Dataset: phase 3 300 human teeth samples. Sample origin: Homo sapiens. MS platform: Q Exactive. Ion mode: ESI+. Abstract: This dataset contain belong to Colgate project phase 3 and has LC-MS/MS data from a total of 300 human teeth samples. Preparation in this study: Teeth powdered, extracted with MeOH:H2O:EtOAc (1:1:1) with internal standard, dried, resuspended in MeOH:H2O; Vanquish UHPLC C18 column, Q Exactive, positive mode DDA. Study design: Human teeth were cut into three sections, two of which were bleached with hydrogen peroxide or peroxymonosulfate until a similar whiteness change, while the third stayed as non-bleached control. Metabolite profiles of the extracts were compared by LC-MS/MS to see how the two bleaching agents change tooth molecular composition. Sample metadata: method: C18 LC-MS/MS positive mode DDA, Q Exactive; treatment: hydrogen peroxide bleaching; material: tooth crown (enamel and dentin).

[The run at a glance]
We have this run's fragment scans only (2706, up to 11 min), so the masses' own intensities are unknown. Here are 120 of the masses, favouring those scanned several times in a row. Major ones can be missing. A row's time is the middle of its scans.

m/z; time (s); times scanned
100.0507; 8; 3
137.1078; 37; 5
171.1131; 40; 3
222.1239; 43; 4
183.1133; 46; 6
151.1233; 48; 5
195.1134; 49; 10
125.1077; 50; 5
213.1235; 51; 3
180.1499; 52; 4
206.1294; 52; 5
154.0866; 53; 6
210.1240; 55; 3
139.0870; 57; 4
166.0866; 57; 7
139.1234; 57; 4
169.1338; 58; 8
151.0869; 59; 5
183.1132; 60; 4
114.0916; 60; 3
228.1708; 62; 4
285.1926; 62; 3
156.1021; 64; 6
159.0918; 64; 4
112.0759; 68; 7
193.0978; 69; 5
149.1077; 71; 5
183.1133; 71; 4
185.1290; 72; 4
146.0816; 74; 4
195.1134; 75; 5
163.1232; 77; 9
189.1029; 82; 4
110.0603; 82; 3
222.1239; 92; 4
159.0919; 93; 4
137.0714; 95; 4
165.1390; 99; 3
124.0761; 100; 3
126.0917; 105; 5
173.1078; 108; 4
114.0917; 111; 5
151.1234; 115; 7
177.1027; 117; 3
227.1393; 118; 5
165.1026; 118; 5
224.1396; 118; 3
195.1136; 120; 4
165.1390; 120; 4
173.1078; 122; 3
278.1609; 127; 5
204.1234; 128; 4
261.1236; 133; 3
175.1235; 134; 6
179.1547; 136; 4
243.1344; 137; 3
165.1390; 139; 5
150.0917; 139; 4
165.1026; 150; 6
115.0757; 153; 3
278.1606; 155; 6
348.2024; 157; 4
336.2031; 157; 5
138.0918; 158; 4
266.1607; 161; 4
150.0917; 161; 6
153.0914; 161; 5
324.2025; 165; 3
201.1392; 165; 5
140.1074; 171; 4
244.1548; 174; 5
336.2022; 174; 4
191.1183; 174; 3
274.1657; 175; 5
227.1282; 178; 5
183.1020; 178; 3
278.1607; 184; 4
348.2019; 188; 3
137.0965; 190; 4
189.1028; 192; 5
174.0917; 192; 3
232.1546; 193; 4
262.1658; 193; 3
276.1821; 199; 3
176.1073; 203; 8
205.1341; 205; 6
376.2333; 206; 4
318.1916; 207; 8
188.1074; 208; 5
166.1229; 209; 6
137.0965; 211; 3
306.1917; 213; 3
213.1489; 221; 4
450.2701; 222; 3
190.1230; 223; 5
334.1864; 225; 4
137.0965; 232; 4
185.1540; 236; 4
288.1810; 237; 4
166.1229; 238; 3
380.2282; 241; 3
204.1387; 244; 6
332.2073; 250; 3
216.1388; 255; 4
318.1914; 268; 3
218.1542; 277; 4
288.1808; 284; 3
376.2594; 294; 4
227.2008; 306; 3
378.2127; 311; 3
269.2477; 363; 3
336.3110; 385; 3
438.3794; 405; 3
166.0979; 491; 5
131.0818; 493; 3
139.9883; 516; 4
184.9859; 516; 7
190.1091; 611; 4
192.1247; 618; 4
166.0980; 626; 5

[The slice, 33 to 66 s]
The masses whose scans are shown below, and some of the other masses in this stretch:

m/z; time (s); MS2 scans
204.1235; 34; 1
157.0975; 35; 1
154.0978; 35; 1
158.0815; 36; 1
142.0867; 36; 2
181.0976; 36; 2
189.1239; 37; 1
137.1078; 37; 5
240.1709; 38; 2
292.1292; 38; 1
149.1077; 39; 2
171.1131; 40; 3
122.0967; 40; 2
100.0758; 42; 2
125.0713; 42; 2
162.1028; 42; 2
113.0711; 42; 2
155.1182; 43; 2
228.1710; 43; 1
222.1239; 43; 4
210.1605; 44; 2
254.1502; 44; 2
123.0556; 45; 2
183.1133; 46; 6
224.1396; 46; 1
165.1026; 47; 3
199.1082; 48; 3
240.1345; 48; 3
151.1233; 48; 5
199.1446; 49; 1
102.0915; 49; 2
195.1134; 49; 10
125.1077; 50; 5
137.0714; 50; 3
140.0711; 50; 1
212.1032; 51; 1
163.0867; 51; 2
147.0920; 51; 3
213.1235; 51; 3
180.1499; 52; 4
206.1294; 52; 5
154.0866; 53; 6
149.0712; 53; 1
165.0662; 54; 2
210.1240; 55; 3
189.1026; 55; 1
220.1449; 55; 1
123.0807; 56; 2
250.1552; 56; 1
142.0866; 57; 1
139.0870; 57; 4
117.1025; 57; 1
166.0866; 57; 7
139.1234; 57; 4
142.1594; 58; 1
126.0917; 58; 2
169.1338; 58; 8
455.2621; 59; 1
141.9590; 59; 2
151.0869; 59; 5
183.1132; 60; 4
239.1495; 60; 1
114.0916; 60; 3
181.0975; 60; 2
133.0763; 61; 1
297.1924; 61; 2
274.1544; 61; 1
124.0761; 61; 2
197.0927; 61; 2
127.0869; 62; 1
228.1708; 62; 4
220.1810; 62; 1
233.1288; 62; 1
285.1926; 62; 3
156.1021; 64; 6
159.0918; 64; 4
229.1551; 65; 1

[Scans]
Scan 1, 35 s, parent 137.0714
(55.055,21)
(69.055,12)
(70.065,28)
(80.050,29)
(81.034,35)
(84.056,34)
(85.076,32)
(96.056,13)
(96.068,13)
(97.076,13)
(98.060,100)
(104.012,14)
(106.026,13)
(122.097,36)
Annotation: Assigned ions: 98.060 C5H8NO+, 81.034 C5H5O+, 80.050 C5H6N+, 70.065 C4H8N+. Tentative composition C7H9N2O+.

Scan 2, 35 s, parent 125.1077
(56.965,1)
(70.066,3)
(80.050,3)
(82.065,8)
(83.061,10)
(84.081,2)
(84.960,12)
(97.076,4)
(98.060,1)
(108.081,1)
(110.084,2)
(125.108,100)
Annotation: Precursor loses NH3 to 108.081, C2H4 to 97.076, C3H6 to 83.061, C2H7N to 80.050. Tentative composition C7H13N2+.

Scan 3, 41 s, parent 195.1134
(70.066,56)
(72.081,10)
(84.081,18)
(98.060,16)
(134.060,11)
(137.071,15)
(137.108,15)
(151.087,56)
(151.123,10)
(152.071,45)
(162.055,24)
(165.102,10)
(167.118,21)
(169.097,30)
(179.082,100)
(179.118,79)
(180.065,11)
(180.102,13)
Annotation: Precursor loses CO to 167.118, CH2O to 165.102. Tentative composition C10H15N2O2+. This scan alone may not settle the call.
Ranked candidates for C10H14N2O2 [M+H]+:
O=C1C2CCCN2C(=O)C2CCCN12 (17%)
none of these (83%)

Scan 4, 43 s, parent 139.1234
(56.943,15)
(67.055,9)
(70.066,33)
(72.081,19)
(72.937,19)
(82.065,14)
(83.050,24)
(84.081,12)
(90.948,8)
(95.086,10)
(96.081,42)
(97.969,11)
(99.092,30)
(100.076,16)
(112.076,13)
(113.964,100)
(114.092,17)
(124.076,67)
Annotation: The ion is C8H15N2+. This scan alone may not settle the call. Some main peaks are unassigned, so the spectrum may be mixed.

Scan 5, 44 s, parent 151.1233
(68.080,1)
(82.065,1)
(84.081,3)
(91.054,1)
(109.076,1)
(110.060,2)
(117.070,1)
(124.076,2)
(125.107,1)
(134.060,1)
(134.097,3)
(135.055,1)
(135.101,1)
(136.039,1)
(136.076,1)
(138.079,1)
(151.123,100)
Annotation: Precursor loses NH3 to 134.097, C3H6 to 109.076. Fragment formulas: 134.097 C9H12N+, 109.076 C6H9N2+, 84.081 C5H10N+. The ion is C9H15N2+.

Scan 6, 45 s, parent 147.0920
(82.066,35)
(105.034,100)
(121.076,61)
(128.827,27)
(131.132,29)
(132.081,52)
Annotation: Tentative composition C9H11N2+. This scan alone may not settle the call. Some main peaks are unassigned, so the spectrum may be mixed.

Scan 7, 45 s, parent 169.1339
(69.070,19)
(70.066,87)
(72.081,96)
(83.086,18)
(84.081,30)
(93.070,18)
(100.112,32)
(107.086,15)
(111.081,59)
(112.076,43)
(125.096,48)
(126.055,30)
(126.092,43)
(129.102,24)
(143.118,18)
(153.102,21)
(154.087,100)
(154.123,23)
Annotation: Assigned ions: 126.092 C7H12NO+, 125.096 C8H13O+, 112.076 C6H10NO+, 111.081 C7H11O+, 72.081 C4H10N+, 70.066 C4H8N+. C9H17N2O+; most likely C9H16N2O as [M+H]+. No structure assigned.

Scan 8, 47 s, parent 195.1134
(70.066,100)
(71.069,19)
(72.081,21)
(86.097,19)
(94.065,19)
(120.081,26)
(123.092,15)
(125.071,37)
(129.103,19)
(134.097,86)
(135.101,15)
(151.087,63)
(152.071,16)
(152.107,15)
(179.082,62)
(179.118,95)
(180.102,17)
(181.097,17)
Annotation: Precursor loses HNCO to 152.107, C2H5NO2 to 120.081. Fragment formulas: 179.082 C9H11N2O2+, 151.087 C8H11N2O+, 134.097 C9H12N+, 70.066 C4H8N+. [M+H]+ of C10H14N2O2; a weak lead is O=C1C2CCCN2C(=O)C2CCCN12 or something close to it.
Ranked candidates for C10H14N2O2 [M+H]+:
O=C1C2CCCN2C(=O)C2CCCN12 (33%)
none of these (67%)

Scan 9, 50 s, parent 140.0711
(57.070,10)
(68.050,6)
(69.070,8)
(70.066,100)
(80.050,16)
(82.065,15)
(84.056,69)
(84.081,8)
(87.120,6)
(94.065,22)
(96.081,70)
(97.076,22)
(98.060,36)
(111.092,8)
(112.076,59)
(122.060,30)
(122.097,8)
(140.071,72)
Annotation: The ion is C7H10NO2+.

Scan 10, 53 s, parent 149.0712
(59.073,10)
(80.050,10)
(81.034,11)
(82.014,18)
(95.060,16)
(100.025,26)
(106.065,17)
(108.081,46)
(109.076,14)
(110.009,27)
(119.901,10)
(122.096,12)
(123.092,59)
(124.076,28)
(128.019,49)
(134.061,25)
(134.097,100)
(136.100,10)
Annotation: Precursor loses HNCO to 106.065. The ion is C8H9N2O+. Possibly formed in the source. Some main peaks are unassigned, so the spectrum may be mixed.

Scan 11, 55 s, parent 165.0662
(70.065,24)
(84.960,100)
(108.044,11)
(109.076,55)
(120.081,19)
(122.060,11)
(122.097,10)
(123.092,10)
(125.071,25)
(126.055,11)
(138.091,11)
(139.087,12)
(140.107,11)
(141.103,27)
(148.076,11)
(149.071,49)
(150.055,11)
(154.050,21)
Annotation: Precursor loses HNCO to 122.060. The ion is C8H9N2O2+. This scan alone may not settle the call. Some main peaks are unassigned, so the spectrum may be mixed.

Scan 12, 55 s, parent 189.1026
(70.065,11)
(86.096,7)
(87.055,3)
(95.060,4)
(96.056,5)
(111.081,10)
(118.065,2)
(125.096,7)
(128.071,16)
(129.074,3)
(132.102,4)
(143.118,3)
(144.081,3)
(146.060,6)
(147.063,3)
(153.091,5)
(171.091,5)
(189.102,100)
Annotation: Precursor loses CH3NO to 144.081. Assigned ions: 146.060 C9H8NO+, 111.081 C7H11O+, 95.060 C5H7N2+, 70.065 C4H8N+. The ion is C11H13N2O+.

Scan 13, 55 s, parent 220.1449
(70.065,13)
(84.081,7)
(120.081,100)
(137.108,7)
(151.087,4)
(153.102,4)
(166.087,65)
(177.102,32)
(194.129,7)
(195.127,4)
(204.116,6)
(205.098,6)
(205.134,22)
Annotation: Fragment formulas: 194.129 C10H16N3O+, 177.102 C10H13N2O+, 137.108 C8H13N2+, 120.081 C8H10N+, 84.081 C5H10N+, 70.065 C4H8N+. Tentative composition C12H18N3O+.

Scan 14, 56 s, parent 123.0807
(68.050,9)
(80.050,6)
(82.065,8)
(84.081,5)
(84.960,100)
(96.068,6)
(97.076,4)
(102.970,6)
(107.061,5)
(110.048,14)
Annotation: Tentative composition C8H11O+. This scan alone may not settle the call. Some main peaks are unassigned, so the spectrum may be mixed.

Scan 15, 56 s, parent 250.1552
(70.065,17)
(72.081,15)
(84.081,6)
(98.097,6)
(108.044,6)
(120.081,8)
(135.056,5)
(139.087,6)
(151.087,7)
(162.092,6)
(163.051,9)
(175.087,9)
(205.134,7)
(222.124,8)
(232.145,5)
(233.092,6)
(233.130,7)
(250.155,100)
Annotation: The ion is C13H20N3O2+. Another ion of the same compound would help confirm this.

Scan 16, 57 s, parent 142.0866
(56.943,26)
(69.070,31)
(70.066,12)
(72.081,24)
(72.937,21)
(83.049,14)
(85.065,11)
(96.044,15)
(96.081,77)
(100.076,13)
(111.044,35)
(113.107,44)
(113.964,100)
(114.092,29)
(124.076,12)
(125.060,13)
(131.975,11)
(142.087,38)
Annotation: Precursor loses CO to 114.092, CH5N to 111.044, CH2O2 to 96.081, C2H6O to 96.044. Assigned ions: 114.092 C6H12NO+, 111.044 C6H7O2+, 96.081 C6H10N+, 96.044 C5H6NO+, 72.081 C4H10N+, 69.070 C5H9+. C7H12NO2+; most likely C7H11NO2 as [M+H]+. No structure assigned.

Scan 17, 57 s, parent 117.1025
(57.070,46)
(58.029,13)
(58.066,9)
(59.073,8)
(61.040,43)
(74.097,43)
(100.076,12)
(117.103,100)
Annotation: Assigned product ions: 74.097 C4H12N+, 57.070 C4H9+. C5H13N2O+; most likely C5H12N2O as [M+H]+. No structure assigned.

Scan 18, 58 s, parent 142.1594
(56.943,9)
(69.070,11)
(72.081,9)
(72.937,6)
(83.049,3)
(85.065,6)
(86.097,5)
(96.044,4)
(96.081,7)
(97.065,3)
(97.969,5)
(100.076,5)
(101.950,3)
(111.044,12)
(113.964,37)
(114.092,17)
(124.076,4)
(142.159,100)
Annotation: Precursor loses C4H8 to 86.097. Tentative composition C9H20N+. This spectrum alone may not be enough to confirm it.

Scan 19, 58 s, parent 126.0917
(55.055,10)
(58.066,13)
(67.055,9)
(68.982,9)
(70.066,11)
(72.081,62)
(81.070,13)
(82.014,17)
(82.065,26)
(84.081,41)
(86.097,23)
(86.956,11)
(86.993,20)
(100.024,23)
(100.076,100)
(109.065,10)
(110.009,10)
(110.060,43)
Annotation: Fragment formulas: 100.076 C5H10NO+, 72.081 C4H10N+. The ion is C7H12NO+.

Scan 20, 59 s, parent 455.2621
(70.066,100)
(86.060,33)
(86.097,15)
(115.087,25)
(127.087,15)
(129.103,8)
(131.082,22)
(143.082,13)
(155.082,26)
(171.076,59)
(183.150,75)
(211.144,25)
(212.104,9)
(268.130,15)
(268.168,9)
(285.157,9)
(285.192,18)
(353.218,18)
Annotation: C20H35N6O6+; most likely C20H34N6O6 as [M+H]+. No structure assigned. Likely class: Polypeptides.

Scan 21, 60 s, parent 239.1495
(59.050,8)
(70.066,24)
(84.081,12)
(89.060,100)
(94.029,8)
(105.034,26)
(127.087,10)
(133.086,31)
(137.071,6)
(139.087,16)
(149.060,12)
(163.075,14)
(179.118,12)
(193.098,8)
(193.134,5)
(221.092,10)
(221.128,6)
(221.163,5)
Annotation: Low-mass fragments fit 139.087 C7H11N2O+, 133.086 C6H13O3+, 89.060 C4H9O2+, 84.081 C5H10N+, 70.066 C4H8N+.

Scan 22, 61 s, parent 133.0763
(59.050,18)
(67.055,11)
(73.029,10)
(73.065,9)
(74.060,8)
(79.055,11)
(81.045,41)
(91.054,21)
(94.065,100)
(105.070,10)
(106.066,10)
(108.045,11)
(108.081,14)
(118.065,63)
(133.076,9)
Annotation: Assigned ions: 94.065 C6H8N+, 81.045 C4H5N2+. Tentative composition C8H9N2+.

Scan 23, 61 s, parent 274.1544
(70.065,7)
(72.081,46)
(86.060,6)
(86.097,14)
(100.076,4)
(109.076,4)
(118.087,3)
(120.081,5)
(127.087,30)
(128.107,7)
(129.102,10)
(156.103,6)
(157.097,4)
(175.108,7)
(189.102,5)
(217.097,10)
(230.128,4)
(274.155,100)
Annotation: Low-mass fragments fit 129.102 C6H13N2O+, 128.107 C7H14NO+, 127.087 C6H11N2O+, 86.097 C5H12N+, 72.081 C4H10N+.

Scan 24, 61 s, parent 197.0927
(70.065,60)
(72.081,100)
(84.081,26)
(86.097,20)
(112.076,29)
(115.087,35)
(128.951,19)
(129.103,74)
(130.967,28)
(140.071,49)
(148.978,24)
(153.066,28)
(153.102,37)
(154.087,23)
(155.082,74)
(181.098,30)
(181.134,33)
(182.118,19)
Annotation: Precursor loses C2H2O to 155.082, HNCO to 154.087, CO2 to 153.102. The ion is C9H13N2O3+. This scan alone may not settle the call.

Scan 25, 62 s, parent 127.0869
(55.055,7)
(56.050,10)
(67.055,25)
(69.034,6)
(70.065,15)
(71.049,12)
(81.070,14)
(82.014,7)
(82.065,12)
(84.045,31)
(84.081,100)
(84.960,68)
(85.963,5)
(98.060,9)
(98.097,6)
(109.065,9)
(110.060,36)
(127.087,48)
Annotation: Precursor loses NH3 to 110.060, HNCO to 84.081, CH3NO to 82.065. Fragment formulas: 110.060 C6H8NO+, 84.081 C5H10N+, 84.045 C4H6NO+. C6H11N2O+; most likely C6H10N2O as [M+H]+. No structure assigned.

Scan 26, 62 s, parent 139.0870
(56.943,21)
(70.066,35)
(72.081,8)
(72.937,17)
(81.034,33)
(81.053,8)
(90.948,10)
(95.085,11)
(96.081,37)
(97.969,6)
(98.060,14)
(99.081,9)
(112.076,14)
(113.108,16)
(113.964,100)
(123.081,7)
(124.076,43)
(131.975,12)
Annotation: Precursor loses HCN to 112.076, HNCO to 96.081. Peaks explained: 112.076 C6H10NO+, 96.081 C6H10N+, 81.034 C5H5O+, 70.066 C4H8N+. Tentative composition C7H11N2O+.

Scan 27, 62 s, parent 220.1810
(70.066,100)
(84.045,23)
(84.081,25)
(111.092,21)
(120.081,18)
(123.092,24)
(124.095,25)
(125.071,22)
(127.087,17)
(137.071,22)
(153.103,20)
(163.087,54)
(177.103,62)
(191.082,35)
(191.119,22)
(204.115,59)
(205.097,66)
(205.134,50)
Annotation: Tentative composition C13H22N3+. This scan alone may not settle the call. Some main peaks are unassigned, so the spectrum may be mixed.

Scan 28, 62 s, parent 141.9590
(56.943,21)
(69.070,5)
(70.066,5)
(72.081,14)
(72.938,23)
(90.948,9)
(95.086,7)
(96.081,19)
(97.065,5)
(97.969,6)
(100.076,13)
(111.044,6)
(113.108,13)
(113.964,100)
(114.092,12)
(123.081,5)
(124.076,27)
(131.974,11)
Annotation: Likely iron adduct ion: FeC3H4NO2+.

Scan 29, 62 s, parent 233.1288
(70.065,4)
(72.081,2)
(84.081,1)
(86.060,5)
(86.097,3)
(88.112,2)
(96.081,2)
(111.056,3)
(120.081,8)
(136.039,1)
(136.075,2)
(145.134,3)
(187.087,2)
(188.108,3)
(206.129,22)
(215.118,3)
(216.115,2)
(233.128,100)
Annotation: Precursor loses H2O to 215.118, CH3NO to 188.108. Fragment formulas: 120.081 C8H10N+, 111.056 C5H7N2O+, 86.060 C4H8NO+, 70.065 C4H8N+. Tentative composition C13H17N2O2+.

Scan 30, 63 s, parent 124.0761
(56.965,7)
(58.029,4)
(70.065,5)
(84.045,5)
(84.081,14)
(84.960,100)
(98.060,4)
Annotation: Appears at about the same time as scan 16, and together they fit one molecule, C7H11NO2, as [M+H]+ there and [M+H-H2O]+ here. The ion is then C7H10NO+.

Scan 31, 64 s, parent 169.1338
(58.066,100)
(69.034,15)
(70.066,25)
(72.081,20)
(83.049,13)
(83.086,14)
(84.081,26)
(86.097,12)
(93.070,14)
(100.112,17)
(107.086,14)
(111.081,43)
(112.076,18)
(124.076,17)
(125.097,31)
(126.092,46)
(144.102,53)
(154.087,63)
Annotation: Precursor loses C2H7N to 124.076. Tentative composition C9H17N2O+.

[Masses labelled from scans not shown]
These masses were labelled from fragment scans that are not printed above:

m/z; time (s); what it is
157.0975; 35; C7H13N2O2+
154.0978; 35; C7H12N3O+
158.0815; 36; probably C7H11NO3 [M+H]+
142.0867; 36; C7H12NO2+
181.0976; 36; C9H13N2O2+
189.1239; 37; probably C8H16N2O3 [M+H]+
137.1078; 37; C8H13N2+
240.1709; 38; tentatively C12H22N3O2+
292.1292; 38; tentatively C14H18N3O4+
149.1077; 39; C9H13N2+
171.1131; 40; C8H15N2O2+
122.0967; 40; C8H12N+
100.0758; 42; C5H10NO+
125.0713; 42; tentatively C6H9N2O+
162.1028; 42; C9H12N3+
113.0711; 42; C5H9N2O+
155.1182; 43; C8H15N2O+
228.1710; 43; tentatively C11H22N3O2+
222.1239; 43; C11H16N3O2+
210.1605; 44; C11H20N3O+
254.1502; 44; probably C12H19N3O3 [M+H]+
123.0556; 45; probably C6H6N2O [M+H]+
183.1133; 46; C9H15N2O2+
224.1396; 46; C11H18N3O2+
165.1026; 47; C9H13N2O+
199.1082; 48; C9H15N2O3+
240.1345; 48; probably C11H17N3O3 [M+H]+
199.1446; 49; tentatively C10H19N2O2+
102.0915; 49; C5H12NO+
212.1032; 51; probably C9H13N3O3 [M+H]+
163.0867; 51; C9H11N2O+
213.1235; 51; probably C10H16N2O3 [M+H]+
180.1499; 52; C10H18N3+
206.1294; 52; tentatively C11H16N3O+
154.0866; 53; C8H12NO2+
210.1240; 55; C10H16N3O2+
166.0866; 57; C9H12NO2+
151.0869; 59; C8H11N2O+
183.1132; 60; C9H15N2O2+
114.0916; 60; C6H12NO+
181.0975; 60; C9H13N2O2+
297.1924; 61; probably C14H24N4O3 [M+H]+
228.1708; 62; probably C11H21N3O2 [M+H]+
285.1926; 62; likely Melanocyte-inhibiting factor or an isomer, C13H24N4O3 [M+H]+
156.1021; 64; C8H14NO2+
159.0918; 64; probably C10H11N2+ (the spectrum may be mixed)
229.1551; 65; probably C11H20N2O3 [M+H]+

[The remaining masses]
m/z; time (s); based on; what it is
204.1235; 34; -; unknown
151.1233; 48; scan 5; probably C9H15N2+
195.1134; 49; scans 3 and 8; tentatively O=C1C2CCCN2C(=O)C2CCCN12 or an isomer, C10H14N2O2 [M+H]+
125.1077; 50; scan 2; tentatively C7H13N2+
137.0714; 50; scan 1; tentatively C7H9N2O+
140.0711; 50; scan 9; C7H10NO2+
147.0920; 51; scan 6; tentatively C9H11N2+ (the spectrum may be mixed)
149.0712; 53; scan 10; probably C8H9N2O+ (the spectrum may be mixed)
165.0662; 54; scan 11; probably C8H9N2O2+ (the spectrum may be mixed)
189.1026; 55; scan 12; probably C11H13N2O+
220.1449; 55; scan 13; tentatively C12H18N3O+
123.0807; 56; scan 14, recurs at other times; tentatively C8H11O+ (the spectrum may be mixed) (perhaps background, or a peak's tail)
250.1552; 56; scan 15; probably C13H20N3O2+
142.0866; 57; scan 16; probably C7H11NO2 [M+H]+
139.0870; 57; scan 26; tentatively C7H11N2O+
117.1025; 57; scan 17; probably C5H12N2O [M+H]+
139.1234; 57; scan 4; probably C8H15N2+ (the spectrum may be mixed)
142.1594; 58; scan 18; tentatively C9H20N+
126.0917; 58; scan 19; C7H12NO+
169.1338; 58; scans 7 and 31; probably C9H16N2O [M+H]+
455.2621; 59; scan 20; probably C20H34N6O6 [M+H]+
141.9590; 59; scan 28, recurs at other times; probably an iron adduct ion (perhaps background, or a peak's tail)
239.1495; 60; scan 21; unknown
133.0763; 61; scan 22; tentatively C8H9N2+
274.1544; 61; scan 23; unknown
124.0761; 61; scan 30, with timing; probably [M+H-H2O]+ of the molecule that gives 142.0866 (C7H11NO2)
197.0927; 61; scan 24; probably C9H13N2O3+
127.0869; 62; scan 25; probably C6H10N2O [M+H]+
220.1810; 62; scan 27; tentatively C13H22N3+ (the spectrum may be mixed)
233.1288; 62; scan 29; tentatively C13H17N2O2+

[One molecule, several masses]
- At 57 s, 2 masses probably come from one molecule, C7H11NO2: 142.0866 [M+H]+ and 124.0761 [M+H-H2O]+.